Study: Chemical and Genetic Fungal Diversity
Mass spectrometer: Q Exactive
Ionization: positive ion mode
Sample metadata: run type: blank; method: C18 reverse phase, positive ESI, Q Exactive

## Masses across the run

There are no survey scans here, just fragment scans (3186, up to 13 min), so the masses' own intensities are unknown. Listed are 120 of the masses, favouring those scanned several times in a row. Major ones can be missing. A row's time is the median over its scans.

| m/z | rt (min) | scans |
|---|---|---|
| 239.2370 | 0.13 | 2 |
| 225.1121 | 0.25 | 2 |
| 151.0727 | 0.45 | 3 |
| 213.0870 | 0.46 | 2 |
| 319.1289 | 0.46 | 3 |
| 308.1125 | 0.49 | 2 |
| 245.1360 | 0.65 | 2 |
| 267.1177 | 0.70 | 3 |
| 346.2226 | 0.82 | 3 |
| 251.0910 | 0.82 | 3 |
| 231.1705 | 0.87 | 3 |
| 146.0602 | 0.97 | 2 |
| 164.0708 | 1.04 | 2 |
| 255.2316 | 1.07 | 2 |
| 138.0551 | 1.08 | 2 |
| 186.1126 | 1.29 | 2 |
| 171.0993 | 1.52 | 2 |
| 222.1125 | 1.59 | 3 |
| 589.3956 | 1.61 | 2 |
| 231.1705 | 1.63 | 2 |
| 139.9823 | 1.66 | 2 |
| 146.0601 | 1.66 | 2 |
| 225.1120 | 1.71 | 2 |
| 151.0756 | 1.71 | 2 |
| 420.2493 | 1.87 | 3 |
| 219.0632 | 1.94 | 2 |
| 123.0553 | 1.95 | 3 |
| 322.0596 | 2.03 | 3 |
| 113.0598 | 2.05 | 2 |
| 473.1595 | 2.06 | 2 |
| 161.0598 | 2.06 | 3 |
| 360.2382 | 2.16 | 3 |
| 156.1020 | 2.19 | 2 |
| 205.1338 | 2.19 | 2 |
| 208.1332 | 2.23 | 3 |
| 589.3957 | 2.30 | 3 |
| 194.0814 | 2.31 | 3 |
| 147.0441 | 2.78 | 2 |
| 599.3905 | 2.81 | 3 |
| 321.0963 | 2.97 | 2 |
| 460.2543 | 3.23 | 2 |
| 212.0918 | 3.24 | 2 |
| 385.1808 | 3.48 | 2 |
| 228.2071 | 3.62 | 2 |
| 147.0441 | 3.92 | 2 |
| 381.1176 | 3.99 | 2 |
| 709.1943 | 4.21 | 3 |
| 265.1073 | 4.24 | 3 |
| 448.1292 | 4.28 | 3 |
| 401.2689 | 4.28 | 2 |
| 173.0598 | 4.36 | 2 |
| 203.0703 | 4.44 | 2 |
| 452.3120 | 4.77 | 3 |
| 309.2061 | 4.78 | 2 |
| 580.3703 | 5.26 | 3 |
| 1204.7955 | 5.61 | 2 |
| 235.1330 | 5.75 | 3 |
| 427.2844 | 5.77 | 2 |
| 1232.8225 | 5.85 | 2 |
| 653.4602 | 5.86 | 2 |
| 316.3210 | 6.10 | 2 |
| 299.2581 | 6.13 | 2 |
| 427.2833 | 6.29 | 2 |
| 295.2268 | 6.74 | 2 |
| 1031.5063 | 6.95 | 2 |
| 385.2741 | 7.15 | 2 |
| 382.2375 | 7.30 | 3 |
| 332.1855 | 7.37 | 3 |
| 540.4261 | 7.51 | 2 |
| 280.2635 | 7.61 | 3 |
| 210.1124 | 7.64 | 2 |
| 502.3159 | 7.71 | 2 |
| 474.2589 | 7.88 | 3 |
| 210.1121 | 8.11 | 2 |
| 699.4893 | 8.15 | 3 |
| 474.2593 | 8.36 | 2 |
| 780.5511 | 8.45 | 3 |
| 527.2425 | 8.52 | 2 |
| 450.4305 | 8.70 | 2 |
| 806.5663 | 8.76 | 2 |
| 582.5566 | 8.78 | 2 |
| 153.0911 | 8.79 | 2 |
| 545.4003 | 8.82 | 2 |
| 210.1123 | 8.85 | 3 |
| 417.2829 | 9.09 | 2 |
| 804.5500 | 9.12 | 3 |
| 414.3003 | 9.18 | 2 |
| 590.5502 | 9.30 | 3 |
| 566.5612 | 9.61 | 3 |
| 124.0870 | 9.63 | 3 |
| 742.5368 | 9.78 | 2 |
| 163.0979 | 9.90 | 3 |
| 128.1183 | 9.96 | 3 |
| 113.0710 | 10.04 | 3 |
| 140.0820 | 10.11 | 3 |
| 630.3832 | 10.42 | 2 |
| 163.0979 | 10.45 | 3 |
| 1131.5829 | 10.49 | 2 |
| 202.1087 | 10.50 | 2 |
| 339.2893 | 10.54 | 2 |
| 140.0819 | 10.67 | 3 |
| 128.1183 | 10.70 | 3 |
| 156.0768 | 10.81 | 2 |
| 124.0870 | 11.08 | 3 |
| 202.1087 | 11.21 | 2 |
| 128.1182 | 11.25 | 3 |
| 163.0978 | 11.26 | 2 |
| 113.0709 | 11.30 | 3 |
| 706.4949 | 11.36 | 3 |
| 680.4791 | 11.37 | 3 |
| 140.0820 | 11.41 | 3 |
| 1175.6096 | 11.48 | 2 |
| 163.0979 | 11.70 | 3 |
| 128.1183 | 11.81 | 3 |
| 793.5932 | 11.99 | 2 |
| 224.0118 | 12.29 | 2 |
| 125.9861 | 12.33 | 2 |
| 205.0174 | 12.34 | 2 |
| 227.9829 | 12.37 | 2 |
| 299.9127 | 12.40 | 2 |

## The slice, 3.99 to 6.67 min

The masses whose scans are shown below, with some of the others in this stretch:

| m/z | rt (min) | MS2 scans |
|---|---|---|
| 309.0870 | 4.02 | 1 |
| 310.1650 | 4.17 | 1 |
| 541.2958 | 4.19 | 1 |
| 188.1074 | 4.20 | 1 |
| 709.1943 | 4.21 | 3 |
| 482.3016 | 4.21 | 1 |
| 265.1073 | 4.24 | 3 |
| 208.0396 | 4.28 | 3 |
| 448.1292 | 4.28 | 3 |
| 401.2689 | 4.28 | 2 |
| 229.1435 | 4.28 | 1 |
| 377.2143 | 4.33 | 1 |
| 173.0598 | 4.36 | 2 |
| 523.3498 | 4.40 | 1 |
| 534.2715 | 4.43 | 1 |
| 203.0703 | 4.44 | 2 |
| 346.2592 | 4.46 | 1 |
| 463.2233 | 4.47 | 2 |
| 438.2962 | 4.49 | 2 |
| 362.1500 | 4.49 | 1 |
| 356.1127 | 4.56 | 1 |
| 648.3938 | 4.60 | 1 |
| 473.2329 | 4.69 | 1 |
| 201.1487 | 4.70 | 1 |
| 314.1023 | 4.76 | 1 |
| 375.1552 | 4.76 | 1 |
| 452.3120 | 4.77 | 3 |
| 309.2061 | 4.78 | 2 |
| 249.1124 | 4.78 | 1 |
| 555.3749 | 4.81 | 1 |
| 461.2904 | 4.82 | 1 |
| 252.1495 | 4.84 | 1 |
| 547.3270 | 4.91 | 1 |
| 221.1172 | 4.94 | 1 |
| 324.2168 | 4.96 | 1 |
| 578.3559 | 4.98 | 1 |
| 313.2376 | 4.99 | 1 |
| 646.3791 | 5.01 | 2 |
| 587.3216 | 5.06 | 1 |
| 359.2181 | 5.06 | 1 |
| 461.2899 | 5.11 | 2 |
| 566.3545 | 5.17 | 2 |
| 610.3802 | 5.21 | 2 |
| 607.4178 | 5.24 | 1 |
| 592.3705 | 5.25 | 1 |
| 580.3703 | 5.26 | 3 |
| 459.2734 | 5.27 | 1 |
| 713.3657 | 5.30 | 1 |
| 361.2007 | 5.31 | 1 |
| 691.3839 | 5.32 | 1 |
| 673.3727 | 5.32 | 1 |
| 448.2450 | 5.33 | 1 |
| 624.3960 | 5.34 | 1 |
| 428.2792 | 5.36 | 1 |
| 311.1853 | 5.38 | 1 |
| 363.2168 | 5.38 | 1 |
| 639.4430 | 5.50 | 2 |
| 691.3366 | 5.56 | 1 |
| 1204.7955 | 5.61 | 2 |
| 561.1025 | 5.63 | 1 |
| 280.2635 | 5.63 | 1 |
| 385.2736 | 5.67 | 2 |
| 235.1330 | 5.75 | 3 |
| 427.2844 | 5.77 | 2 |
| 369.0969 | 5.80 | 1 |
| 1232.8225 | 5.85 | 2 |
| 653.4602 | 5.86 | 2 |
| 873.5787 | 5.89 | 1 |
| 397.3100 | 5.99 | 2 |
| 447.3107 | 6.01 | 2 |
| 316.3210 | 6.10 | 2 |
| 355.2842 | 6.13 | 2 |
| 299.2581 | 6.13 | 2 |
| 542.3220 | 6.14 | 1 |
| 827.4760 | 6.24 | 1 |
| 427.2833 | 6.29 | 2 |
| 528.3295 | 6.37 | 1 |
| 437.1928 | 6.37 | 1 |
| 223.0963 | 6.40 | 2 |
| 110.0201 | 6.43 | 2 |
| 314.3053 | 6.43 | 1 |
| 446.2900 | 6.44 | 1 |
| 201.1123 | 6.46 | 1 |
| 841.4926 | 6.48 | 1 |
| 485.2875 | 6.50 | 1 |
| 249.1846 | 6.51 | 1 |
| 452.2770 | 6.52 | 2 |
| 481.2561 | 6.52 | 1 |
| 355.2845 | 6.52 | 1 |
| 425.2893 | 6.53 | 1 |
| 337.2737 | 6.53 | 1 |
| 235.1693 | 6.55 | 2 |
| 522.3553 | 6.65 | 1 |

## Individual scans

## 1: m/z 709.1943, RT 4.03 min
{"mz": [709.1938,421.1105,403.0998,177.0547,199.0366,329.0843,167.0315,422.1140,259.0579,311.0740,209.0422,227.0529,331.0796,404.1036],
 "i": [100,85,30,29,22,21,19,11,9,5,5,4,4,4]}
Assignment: Ion C30H38NaO18+, likely [M+Na]+ of C30H38O18; structure open. Class: Carboxylic acids and derivatives.
Assigned peaks:
- 167.0315 = C6H8NaO4+
- 177.0547 = C10H9O3+
- 199.0366 = C10H8NaO3+
- 209.0422 = C8H10NaO5+
- 227.0529 = C8H12NaO6+
- 259.0579 = C12H12NaO5+
- 311.0740 = C12H16NaO8+
- 329.0843 = C12H18NaO9+
- 331.0796 = C15H16NaO7+
- 403.0998 = C18H20NaO9+
- 421.1105 = C18H22NaO10+
- 709.1938 = C30H38NaO18+ (precursor)
Chance of each structure for C30H38O18 [M+Na]+:
- COc1cc(C=CC(=O)OCC2OC(COC(C)=O)(OC3OC(COC(C)=O)C(OC(C)=O)C(OC(C)=O)C3O)C(O)C2O)ccc1O (in silico) (0.15)
- COc1cc(C=CC(=O)OC2C(O)C(CO)OC2(COC(C)=O)OC2OC(COC(C)=O)C(O)C(OC(C)=O)C2OC(C)=O)ccc1O (0.05)
- COc1cc(C=CC(=O)OCC2OC(COC(C)=O)(OC3OC(COC(C)=O)C(OC(C)=O)C(O)C3OC(C)=O)C(O)C2O)ccc1O (0.05)
- something else (0.75)

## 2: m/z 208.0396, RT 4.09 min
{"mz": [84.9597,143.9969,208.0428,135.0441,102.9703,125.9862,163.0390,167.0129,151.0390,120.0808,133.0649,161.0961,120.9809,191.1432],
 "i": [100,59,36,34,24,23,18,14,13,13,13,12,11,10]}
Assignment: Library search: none. No formula scored well.

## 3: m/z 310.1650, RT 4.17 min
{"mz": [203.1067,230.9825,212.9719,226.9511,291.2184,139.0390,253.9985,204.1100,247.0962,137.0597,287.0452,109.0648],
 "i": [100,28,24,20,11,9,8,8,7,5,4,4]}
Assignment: Ion C16H24NO5+, likely [M+NH4]+ of C16H20O5; structure open.
Assigned peaks:
- 109.0648 = C7H9O+
- 137.0597 = C8H9O2+
- 139.0390 = C7H7O3+
- 203.1067 = C13H15O2+
- 247.0962 = C14H15O4+

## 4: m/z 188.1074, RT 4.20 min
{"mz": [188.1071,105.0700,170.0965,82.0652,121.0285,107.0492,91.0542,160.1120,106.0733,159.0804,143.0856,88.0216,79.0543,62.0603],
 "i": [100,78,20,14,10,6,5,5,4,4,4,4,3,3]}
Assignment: Ion formula C12H14NO+; adduct and structure open.
Assigned peaks:
- 62.0603 = C2H8NO+
- 79.0543 = C6H7+
- 82.0652 = C5H8N+
- 91.0542 = C7H7+ (C5H7NO lost)
- 105.0700 = C8H9+ (C4H5NO lost)
- 107.0492 = C7H7O+ (C5H7N lost)
- 143.0856 = C11H11+ (CH3NO lost)
- 159.0804 = C11H11O+ (CH3N lost)
- 160.1120 = C11H14N+ (CO lost)
- 170.0965 = C12H12N+ (H2O lost)
- 188.1071 = C12H14NO+ (precursor)

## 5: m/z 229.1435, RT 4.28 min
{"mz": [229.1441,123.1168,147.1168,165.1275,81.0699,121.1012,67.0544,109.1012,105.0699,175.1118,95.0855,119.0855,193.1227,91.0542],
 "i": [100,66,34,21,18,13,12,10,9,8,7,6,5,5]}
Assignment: Tentative: FA 12:2;O2 (C12H20O4, [M+H]+). The places of the oxygens and of any double bond are not determined. Belongs to fatty acid.
Assigned peaks:
- 67.0544 = C5H7+
- 81.0699 = C6H9+
- 91.0542 = C7H7+
- 95.0855 = C7H11+
- 105.0699 = C8H9+
- 109.1012 = C8H13+
- 119.0855 = C9H11+
- 121.1012 = C9H13+
- 123.1168 = C9H15+
- 147.1168 = C11H15+
- 165.1275 = C11H17O+ (CH2O2 + H2O lost)
- 175.1118 = C12H15O+ (3 H2O lost)
- 193.1227 = C12H17O2+ (2 H2O lost)
- 229.1441 = C12H21O4+ (precursor)

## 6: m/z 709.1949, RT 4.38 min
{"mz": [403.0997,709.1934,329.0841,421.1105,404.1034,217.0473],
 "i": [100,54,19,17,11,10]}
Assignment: Ion C30H38NaO18+, likely [M+Na]+ of C30H38O18; structure open. Class: Carboxylic acids and derivatives.
Assigned peaks:
- 217.0473 = C10H10NaO4+
- 329.0841 = C12H18NaO9+
- 403.0997 = C18H20NaO9+
- 421.1105 = C18H22NaO10+
- 709.1934 = C30H38NaO18+ (precursor)
Chance of each structure for C30H38O18 [M+Na]+:
- COc1cc(C=CC(=O)OCC2OC(COC(C)=O)(OC3OC(COC(C)=O)C(OC(C)=O)C(OC(C)=O)C3O)C(O)C2O)ccc1O (in silico) (0.09)
- COc1cc(C=CC(=O)OCC2OC(COC(C)=O)(OC3OC(COC(C)=O)C(OC(C)=O)C(O)C3OC(C)=O)C(O)C2O)ccc1O (0.05)
- COc1cc(C=CC(=O)OC2C(O)C(CO)OC2(COC(C)=O)OC2OC(COC(C)=O)C(O)C(OC(C)=O)C2OC(C)=O)ccc1O (0.04)
- something else (0.82)

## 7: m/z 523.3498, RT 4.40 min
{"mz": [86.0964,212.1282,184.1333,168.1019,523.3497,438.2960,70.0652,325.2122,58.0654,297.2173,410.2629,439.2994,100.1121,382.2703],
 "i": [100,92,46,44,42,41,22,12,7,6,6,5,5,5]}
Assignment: Ion C27H47N4O6+, likely [M+H]+ of C27H46N4O6; structure open.
Assigned peaks:
- 58.0654 = C3H8N+
- 70.0652 = C4H8N+
- 86.0964 = C5H12N+
- 100.1121 = C6H14N+
- 168.1019 = C9H14NO2+
- 184.1333 = C10H18NO2+
- 212.1282 = C11H18NO3+
- 297.2173 = C16H29N2O3+
- 325.2122 = C17H29N2O4+
- 382.2703 = C20H36N3O4+
- 438.2960 = C23H40N3O5+ (C4H7NO lost)
- 523.3497 = C27H47N4O6+ (precursor)

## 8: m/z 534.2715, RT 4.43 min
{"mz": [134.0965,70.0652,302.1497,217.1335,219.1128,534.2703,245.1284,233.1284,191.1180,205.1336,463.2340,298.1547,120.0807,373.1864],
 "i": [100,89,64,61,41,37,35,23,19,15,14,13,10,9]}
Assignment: Ion C29H36N5O5+, likely [M+H]+ of C29H35N5O5; structure open. Class: Carboxylic acids and derivatives.
Assigned peaks:
- 70.0652 = C4H8N+
- 120.0807 = C8H10N+
- 134.0965 = C9H12N+
- 191.1180 = C11H15N2O+
- 205.1336 = C12H17N2O+
- 217.1335 = C13H17N2O+
- 219.1128 = C12H15N2O2+
- 233.1284 = C13H17N2O2+
- 245.1284 = C14H17N2O2+
- 298.1547 = C17H20N3O2+
- 302.1497 = C16H20N3O3+
- 373.1864 = C19H25N4O4+
- 463.2340 = C26H31N4O4+ (C3H5NO lost)
- 534.2703 = C29H36N5O5+ (precursor)
Chance of each structure for C29H35N5O5 [M+H]+:
- CC1NC(=O)C(Cc2ccccc2)N(C)C(=O)CNC(=O)C(Cc2ccccc2)NC(=O)C2CCCN2C1=O (in silico) (0.20)
- something else (0.80)

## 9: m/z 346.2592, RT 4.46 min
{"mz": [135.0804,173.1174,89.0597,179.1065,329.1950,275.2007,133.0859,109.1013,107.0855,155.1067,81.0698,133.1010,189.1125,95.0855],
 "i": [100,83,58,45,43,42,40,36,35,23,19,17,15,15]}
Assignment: Ion C18H36NO5+, likely [M+NH4]+ of C18H32O5; structure open.
Assigned peaks:
- 81.0698 = C6H9+
- 95.0855 = C7H11+
- 107.0855 = C8H11+
- 109.1013 = C8H13+
- 133.1010 = C10H13+
- 135.0804 = C9H11O+
- 155.1067 = C9H15O2+
- 173.1174 = C9H17O3+
- 179.1065 = C11H15O2+
- 189.1125 = C9H17O4+
- 275.2007 = C18H27O2+

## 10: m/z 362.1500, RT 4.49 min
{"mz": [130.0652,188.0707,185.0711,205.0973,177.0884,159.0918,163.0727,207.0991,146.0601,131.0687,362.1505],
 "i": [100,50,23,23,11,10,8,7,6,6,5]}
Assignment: Tentative: Indole-3-acetyl-L-tryptophan (C21H19N3O3, [M+H]+), O=C(Cc1c[nH]c2ccccc12)NC(Cc1c[nH]c2ccccc12)C(=O)O, or a close isomer. Class: Organic acids and derivatives > Carboxylic acids and derivatives.
Assigned peaks:
- 130.0652 = C9H8N+
- 146.0601 = C9H8NO+
- 159.0918 = C10H11N2+
- 185.0711 = C11H9N2O+
- 188.0707 = C11H10NO2+
- 205.0973 = C11H13N2O2+
- 362.1505 = C21H20N3O3+ (precursor)

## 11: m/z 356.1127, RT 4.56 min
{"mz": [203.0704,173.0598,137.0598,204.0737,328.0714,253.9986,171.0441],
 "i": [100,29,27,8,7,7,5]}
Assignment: Ion formula C19H18NO6+; adduct and structure open.
Assigned peaks:
- 137.0598 = C8H9O2+
- 171.0441 = C11H7O2+
- 173.0598 = C11H9O2+
- 203.0704 = C12H11O3+

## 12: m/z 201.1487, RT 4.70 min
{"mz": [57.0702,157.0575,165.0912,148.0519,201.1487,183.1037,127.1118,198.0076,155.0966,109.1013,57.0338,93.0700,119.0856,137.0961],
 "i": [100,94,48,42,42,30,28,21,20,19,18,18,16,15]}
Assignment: Ion formula C11H21O3+; adduct and structure open.

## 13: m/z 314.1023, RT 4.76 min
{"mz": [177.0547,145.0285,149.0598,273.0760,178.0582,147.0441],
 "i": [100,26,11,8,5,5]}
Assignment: Ion formula C17H16NO5+; adduct and structure open. Class: Cinnamic acids and derivatives.
Assigned peaks:
- 145.0285 = C9H5O2+
- 147.0441 = C9H7O2+
- 149.0598 = C9H9O2+
- 177.0547 = C10H9O3+
- 273.0760 = C15H13O5+ (C2H3N lost)

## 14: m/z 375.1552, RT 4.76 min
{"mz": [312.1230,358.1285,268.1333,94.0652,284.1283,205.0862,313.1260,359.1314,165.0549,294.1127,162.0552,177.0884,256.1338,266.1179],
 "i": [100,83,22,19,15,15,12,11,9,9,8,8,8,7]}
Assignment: Ion formula C19H23N2O6+; adduct and structure open.
Assigned peaks:
- 94.0652 = C6H8N+
- 162.0552 = C9H8NO2+
- 165.0549 = C9H9O3+
- 205.0862 = C12H13O3+
- 256.1338 = C16H18NO2+
- 266.1179 = C17H16NO2+
- 268.1333 = C17H18NO2+
- 284.1283 = C17H18NO3+ (C2H5NO3 lost)
- 294.1127 = C18H16NO3+
- 312.1230 = C18H18NO4+ (CH5NO2 lost)
- 358.1285 = C19H20NO6+ (NH3 lost)

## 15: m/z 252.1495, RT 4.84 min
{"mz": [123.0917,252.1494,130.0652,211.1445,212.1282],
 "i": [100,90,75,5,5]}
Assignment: Ion C16H18N3+, likely [M+H]+ of C16H17N3; structure open.
Assigned peaks:
- 123.0917 = C7H11N2+
- 130.0652 = C9H8N+
- 252.1494 = C16H18N3+ (precursor)

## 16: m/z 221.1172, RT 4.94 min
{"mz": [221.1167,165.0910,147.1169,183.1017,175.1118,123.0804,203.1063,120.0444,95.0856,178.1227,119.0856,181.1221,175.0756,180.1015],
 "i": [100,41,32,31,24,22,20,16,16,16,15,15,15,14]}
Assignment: Ion C13H17O3+, likely [M+H]+ of C13H16O3; structure open.
Assigned peaks:
- 95.0856 = C7H11+
- 119.0856 = C9H11+
- 123.0804 = C8H11O+ (C5H6O2 lost)
- 147.1169 = C11H15+ (C2H2O3 lost)
- 165.0910 = C10H13O2+ (C3H4O lost)
- 175.0756 = C11H11O2+ (C2H6O lost)
- 175.1118 = C12H15O+ (CH2O2 lost)
- 183.1017 = C10H15O3+ (C3H2 lost)
- 203.1063 = C13H15O2+ (H2O lost)
- 221.1167 = C13H17O3+ (precursor)

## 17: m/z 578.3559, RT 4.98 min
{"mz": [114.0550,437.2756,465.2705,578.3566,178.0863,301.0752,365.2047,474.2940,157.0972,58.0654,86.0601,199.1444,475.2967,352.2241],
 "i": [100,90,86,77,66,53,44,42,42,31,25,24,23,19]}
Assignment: Formula C29H47N5O7, ion [M+H]+. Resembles destruxin A (C=CCC1OC(=O)CCNC(=O)C(C)N(C)C(=O)C(C(C)C)N(C)C(=O)C(C(C)CC)NC(=O)C2CCCN2C1=O) but not peak for peak; possibly an isomer.
Assigned peaks:
- 58.0654 = C3H8N+
- 86.0601 = C4H8NO+
- 114.0550 = C5H8NO2+
- 157.0972 = C7H13N2O2+
- 178.0863 = C10H12NO2+
- 199.1444 = C10H19N2O2+
- 352.2241 = C18H30N3O4+
- 437.2756 = C22H37N4O5+
- 465.2705 = C23H37N4O6+
- 578.3566 = C29H48N5O7+ (precursor)

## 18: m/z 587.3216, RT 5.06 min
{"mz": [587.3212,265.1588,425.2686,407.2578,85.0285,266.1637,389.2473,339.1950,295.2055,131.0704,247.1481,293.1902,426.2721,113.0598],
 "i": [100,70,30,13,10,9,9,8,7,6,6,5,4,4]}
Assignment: Ion formula C33H47O9+; adduct and structure open.
Assigned peaks:
- 85.0285 = C4H5O2+
- 113.0598 = C6H9O2+
- 131.0704 = C6H11O3+
- 247.1481 = C19H19+
- 265.1588 = C19H21O+
- 293.1902 = C21H25O+
- 295.2055 = C21H27O+
- 339.1950 = C22H27O3+
- 389.2473 = C27H33O2+
- 407.2578 = C27H35O3+
- 425.2686 = C27H37O4+
- 587.3212 = C33H47O9+ (precursor)

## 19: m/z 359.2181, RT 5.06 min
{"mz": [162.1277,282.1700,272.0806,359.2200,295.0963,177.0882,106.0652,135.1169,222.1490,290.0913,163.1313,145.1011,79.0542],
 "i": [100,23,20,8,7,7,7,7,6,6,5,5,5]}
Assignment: Ion formula probably C17H31N2O6+. This scan alone may not settle the call.
Assigned peaks:
- 79.0542 = C6H7+
- 106.0652 = C7H8N+
- 135.1169 = C10H15+
- 145.1011 = C11H13+
- 162.1277 = C11H16N+
- 222.1490 = C13H20NO2+
- 282.1700 = C15H24NO4+ (C2H7NO2 lost)
- 359.2200 = C17H31N2O6+ (precursor)

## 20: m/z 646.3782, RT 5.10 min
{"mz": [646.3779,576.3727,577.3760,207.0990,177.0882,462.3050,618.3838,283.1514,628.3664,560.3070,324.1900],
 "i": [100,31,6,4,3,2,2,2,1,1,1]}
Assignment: Ion C31H53N5NaO8+, likely [M+Na]+ of C31H53N5O8; structure open. Class: Peptidomimetics.
Assigned peaks:
- 177.0882 = C9H14NaO2+
- 207.0990 = C10H16NaO3+
- 283.1514 = C13H24NaO5+
- 324.1900 = C14H27N3NaO4+
- 576.3727 = C28H51N5NaO6+ (C3H2O2 lost)
- 618.3838 = C30H53N5NaO7+ (CO lost)
- 628.3664 = C31H51N5NaO7+ (H2O lost)
- 646.3779 = C31H53N5NaO8+ (precursor)

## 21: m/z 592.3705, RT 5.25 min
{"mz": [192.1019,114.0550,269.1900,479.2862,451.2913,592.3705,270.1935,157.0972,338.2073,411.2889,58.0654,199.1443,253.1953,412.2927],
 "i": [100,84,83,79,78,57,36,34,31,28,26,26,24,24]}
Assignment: Ion formula C30H50N5O7+; adduct and structure open. Class: Peptidomimetics.
Assigned peaks:
- 58.0654 = C3H8N+
- 114.0550 = C5H8NO2+
- 157.0972 = C7H13N2O2+
- 192.1019 = C11H14NO2+
- 199.1443 = C10H19N2O2+
- 253.1953 = C19H25+
- 269.1900 = C19H25O+
- 338.2073 = C17H28N3O4+
- 411.2889 = C27H39O3+
- 412.2927 = C20H38N5O4+
- 451.2913 = C23H39N4O5+
- 479.2862 = C24H39N4O6+
- 592.3705 = C30H50N5O7+ (precursor)

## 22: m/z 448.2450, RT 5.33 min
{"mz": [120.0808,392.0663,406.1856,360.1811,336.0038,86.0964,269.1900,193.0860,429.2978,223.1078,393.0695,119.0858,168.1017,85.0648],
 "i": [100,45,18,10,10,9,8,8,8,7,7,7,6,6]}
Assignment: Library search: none. No formula scored well. By mass alone: 120.0808 C8H10N+, 119.0858 C9H11+, 86.0964 C5H12N+, 85.0648 C5H9O+. Commonly read as 120.0808 (phenylalanine immonium), though other structures fit.

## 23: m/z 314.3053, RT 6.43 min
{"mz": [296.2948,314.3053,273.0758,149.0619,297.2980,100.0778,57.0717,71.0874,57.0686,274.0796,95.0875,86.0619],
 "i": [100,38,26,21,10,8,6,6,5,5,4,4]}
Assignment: Ion formula C19H40NO2+; adduct and structure open. This scan alone may not settle the call.
Assigned peaks:
- 296.2948 = C19H38NO+ (H2O lost)
- 314.3053 = C19H40NO2+ (precursor)

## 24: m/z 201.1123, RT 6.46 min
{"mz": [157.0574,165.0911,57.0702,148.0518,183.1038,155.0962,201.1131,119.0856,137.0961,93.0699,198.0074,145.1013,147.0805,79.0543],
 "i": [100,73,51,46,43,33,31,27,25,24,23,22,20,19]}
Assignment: Ion C10H17O4+, likely [M+H]+ of C10H16O4; structure open.

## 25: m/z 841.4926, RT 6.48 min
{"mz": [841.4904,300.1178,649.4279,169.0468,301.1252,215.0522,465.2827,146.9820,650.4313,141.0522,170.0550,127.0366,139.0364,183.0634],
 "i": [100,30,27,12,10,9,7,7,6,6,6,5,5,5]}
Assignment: Tentatively Roselipin 2B, CCC(C)CC(C)CC(C)C(OC1OC(COC(C)=O)C(O)C(O)C1O)C(C)C=C(C)C(O)C(C)C=C(C)C(O)C(C)C=C(C)C(=O)OCC(O)C(O)C(O)CO or a related isomer (C42H74O15, [M+Na]+). This scan alone may not settle the call.
Assigned peaks:
- 127.0366 = C4H8NaO3+
- 139.0364 = C5H8NaO3+
- 141.0522 = C5H10NaO3+
- 169.0468 = C6H10NaO4+
- 183.0634 = C7H12NaO4+
- 215.0522 = C7H12NaO6+
- 301.1252 = C12H22NaO7+
- 465.2827 = C24H42NaO7+
- 649.4279 = C35H62NaO9+
- 841.4904 = C42H74NaO15+ (precursor)

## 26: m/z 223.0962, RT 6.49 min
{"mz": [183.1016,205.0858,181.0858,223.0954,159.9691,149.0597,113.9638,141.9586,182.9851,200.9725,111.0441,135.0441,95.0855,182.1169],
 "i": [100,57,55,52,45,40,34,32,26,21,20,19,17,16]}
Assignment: Ion C12H15O4+, likely [M+H]+ of C12H14O4; structure open.
Assigned peaks:
- 95.0855 = C7H11+
- 111.0441 = C6H7O2+
- 135.0441 = C8H7O2+ (C4H8O2 lost)
- 149.0597 = C9H9O2+ (C3H6O2 lost)
- 181.0858 = C10H13O3+ (C2H2O lost)
- 205.0858 = C12H13O3+ (H2O lost)
- 223.0954 = C12H15O4+ (precursor)

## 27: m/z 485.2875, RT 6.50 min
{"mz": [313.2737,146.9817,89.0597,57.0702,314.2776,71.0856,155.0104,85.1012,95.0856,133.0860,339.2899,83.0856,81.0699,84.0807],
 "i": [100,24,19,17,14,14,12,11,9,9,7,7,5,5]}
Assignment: Tentatively the lipid LPG 16:0 (C22H45O9P, [M+H]+).
Assigned peaks:
- 57.0702 = C4H9+
- 71.0856 = C5H11+
- 81.0699 = C6H9+
- 83.0856 = C6H11+
- 85.1012 = C6H13+
- 89.0597 = C4H9O2+
- 95.0856 = C7H11+
- 133.0860 = C6H13O3+
- 155.0104 = C3H8O5P+
- 313.2737 = C19H37O3+
- 339.2899 = C21H39O3+

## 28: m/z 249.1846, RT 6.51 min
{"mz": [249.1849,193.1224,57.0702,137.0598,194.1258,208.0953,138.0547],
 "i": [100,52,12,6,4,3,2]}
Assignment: Likely 3',5'-Bis(tert-butyl)-4'-hydroxyacetophenone, CC(=O)c1cc(C(C)(C)C)c(O)c(C(C)(C)C)c1 (C16H24O2, [M+H]+).
Assigned peaks:
- 57.0702 = C4H9+ (*C(C)(C)C)
- 137.0598 = C8H9O2+
- 193.1224 = C12H17O2+ (*c1cc(C(C)=O)cc(C(C)(C)C)c1O)
- 249.1849 = C16H25O2+ (precursor)
Chance of each structure for C16H24O2 [M+H]+:
- 3',5'-Bis(tert-butyl)-4'-hydroxyacetophenone, CC(=O)c1cc(C(C)(C)C)c(O)c(C(C)(C)C)c1 (0.74)
- 1-(3,5-ditert-butyl-2-hydroxyphenyl)ethanone, CC(=O)c1cc(C(C)(C)C)cc(C(C)(C)C)c1O (0.03)
- 7-tert-butyl-2,2,8-trimethyl-3,4-dihydrochromen-6-ol, Cc1c2c(cc(O)c1C(C)(C)C)CCC(C)(C)O2 (0.03)
- something else (0.20)

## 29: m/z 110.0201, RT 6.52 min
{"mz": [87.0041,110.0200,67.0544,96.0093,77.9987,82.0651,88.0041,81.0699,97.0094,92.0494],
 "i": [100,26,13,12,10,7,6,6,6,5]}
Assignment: Reads as inorganic or metal-containing ion. This scan alone may not settle the call.

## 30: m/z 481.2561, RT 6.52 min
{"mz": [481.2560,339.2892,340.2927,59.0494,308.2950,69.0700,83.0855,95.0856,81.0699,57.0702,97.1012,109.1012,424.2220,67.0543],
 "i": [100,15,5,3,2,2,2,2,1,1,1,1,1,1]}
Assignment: Ion formula C27H38NaO6+; adduct and structure open. Another ion of the same compound would help confirm this.

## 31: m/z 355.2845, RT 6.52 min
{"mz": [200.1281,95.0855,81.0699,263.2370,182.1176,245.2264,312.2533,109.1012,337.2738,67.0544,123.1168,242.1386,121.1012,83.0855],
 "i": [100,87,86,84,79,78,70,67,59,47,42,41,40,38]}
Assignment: Ion formula C21H39O4+; adduct and structure open.
Assigned peaks:
- 67.0544 = C5H7+
- 81.0699 = C6H9+
- 83.0855 = C6H11+
- 95.0855 = C7H11+
- 109.1012 = C8H13+
- 121.1012 = C9H13+
- 123.1168 = C9H15+
- 245.2264 = C18H29+
- 263.2370 = C18H31O+ (C3H8O3 lost)
- 337.2738 = C21H37O3+ (H2O lost)

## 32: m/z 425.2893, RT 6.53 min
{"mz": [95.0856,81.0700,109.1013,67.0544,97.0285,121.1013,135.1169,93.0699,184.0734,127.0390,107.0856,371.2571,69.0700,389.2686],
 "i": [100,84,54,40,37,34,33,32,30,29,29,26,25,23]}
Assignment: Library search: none. Candidate ion formulas, none certain: C24H41O6+ 0.87. Assuming C24H41O6+: assigned product ions: 389.2686 C24H37O4+, 371.2571 C24H35O3+, 135.1169 C10H15+, 127.0390 C6H7O3+, 121.1013 C9H13+, 109.1013 C8H13+, 107.0856 C8H11+, 97.0285 C5H5O2+, 95.0856 C7H11+, 93.0699 C7H9+, 81.0700 C6H9+, 69.0700 C5H9+, 67.0544 C5H7+. Losses from the precursor: 2 H2O to 389.2686, 3 H2O to 371.2571.

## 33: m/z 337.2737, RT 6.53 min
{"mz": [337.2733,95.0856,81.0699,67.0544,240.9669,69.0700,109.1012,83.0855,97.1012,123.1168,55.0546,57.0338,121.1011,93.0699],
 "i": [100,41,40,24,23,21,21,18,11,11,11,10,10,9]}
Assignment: Tentatively the lipid MG 18:2 (C21H38O4, [M+H-H2O]+).
Assigned peaks:
- 55.0546 = C4H7+
- 57.0338 = C3H5O+
- 67.0544 = C5H7+
- 69.0700 = C5H9+
- 81.0699 = C6H9+
- 83.0855 = C6H11+
- 93.0699 = C7H9+
- 95.0856 = C7H11+
- 97.1012 = C7H13+
- 109.1012 = C8H13+
- 121.1011 = C9H13+
- 123.1168 = C9H15+
- 337.2733 = C21H37O3+ (precursor)

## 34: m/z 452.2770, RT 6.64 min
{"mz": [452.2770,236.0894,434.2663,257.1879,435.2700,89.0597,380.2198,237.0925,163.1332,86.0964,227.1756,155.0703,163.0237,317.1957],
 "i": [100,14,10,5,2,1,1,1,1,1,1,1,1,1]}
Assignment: Tentatively Antibiotic PF 1052, CCC(C)C1C(=O)C(=C(O)C2C3C(C)CC(C)CC3C=CC2C2(C)OC2C)C(=O)N1C or a related isomer (C26H39NO4, [M+Na]+). Class: Pyrrolidines.
Assigned peaks:
- 86.0964 = C5H12N+
- 155.0703 = C8H11O3+
- 163.1332 = C8H19O3+
- 236.0894 = C10H15NNaO4+
- 257.1879 = C16H26NaO+
- 380.2198 = C22H31NNaO3+ (C4H8O lost)
- 434.2663 = C26H37NNaO3+ (H2O lost)
- 452.2770 = C26H39NNaO4+ (precursor)

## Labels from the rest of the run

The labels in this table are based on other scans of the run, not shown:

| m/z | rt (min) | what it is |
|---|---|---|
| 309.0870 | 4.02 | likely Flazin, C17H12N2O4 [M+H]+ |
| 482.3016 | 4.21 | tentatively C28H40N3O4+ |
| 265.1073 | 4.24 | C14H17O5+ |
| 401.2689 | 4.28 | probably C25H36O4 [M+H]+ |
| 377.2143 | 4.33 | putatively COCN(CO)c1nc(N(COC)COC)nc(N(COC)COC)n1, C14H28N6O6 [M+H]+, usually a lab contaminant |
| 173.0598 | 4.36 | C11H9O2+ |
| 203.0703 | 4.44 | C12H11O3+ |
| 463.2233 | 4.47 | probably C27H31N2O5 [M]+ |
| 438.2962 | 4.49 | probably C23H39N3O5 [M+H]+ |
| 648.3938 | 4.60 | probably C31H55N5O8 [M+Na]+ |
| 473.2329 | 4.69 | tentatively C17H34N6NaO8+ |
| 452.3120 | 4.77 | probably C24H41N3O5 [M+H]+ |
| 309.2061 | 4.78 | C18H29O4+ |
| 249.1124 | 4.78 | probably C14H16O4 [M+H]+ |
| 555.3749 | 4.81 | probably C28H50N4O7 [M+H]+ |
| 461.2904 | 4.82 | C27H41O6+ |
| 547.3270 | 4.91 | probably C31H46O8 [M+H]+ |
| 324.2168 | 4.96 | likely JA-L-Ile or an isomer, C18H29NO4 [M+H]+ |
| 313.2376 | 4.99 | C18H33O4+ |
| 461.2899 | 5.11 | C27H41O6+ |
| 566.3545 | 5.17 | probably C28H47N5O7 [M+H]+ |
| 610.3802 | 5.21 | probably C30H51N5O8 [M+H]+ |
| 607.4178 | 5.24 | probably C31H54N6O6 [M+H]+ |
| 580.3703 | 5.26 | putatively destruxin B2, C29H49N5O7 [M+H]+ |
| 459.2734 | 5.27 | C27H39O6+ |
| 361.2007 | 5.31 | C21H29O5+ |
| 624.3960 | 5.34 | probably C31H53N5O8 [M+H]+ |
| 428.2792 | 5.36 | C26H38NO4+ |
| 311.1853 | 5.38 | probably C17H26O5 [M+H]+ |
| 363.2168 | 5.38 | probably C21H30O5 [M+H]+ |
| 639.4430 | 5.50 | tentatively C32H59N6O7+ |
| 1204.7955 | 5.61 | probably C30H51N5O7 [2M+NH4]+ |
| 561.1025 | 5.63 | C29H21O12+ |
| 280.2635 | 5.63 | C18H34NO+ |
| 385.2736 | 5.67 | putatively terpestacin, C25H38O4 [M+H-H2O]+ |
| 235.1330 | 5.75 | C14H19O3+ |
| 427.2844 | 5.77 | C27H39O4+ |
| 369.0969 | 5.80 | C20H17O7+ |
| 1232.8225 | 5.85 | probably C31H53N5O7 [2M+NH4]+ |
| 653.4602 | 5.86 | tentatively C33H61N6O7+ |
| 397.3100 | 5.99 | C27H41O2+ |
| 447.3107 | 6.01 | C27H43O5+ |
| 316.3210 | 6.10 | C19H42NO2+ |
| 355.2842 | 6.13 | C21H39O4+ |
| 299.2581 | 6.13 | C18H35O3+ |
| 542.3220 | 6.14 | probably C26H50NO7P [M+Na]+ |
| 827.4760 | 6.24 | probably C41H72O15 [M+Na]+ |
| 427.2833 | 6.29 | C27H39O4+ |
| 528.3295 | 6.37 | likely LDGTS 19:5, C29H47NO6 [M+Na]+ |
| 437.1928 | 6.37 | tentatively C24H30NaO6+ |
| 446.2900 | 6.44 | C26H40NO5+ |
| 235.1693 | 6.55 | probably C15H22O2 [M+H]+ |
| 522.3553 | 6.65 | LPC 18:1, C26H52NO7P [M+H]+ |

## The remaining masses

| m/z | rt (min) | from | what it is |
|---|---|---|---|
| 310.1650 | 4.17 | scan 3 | probably C16H20O5 [M+NH4]+ |
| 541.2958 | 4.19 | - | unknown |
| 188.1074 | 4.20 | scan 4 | C12H14NO+ |
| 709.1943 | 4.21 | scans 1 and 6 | probably C30H38O18 [M+Na]+ |
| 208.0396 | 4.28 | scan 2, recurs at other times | unknown (perhaps background, or a peak's tail) |
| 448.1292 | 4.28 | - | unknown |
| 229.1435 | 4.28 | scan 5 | tentatively FA 12:2;O2 or an isomer, C12H20O4 [M+H]+ |
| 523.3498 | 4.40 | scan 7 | probably C27H46N4O6 [M+H]+ |
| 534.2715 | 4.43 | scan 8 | probably C29H35N5O5 [M+H]+ |
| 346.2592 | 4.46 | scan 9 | probably C18H32O5 [M+NH4]+ |
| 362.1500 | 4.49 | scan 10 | tentatively Indole-3-acetyl-L-tryptophan or an isomer, C21H19N3O3 [M+H]+ |
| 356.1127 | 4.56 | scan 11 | C19H18NO6+ |
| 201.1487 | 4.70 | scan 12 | probably C11H21O3+ |
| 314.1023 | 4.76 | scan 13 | C17H16NO5+ |
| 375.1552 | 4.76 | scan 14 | C19H23N2O6+ |
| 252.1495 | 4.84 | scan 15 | probably C16H17N3 [M+H]+ |
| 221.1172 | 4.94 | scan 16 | probably C13H16O3 [M+H]+ |
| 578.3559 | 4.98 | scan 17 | tentatively destruxin A or an isomer, C29H47N5O7 [M+H]+ |
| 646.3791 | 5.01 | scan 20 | probably C31H53N5O8 [M+Na]+ |
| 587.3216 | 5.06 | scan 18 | C33H47O9+ |
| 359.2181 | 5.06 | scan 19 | tentatively C17H31N2O6+ |
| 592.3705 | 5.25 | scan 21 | C30H50N5O7+ |
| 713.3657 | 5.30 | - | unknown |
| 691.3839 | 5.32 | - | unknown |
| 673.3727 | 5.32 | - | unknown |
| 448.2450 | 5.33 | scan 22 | unknown |
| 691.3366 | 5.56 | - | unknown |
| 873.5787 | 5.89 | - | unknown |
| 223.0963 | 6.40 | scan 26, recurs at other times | probably C12H14O4 [M+H]+ (perhaps background, or a peak's tail) |
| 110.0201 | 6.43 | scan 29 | probably an inorganic or metal-containing ion |
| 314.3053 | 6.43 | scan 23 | probably C19H40NO2+ |
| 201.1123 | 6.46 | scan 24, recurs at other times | probably C10H16O4 [M+H]+ (perhaps background, or a peak's tail) |
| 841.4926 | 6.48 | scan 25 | tentatively Roselipin 2B or an isomer, C42H74O15 [M+Na]+ |
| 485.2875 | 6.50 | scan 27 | tentatively LPG 16:0, C22H45O9P [M+H]+ |
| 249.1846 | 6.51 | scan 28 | likely 3',5'-Bis(tert-butyl)-4'-hydroxyacetophenone, C16H24O2 [M+H]+, usually a lab contaminant |
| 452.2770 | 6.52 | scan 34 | tentatively Antibiotic PF 1052 or an isomer, C26H39NO4 [M+Na]+ |
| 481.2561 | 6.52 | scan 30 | probably C27H38NaO6+ |
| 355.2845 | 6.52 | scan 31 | C21H39O4+ |
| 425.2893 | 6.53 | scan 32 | unknown |
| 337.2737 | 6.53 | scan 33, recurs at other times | tentatively MG 18:2, C21H38O4 [M+H-H2O]+ (perhaps background, or a peak's tail) |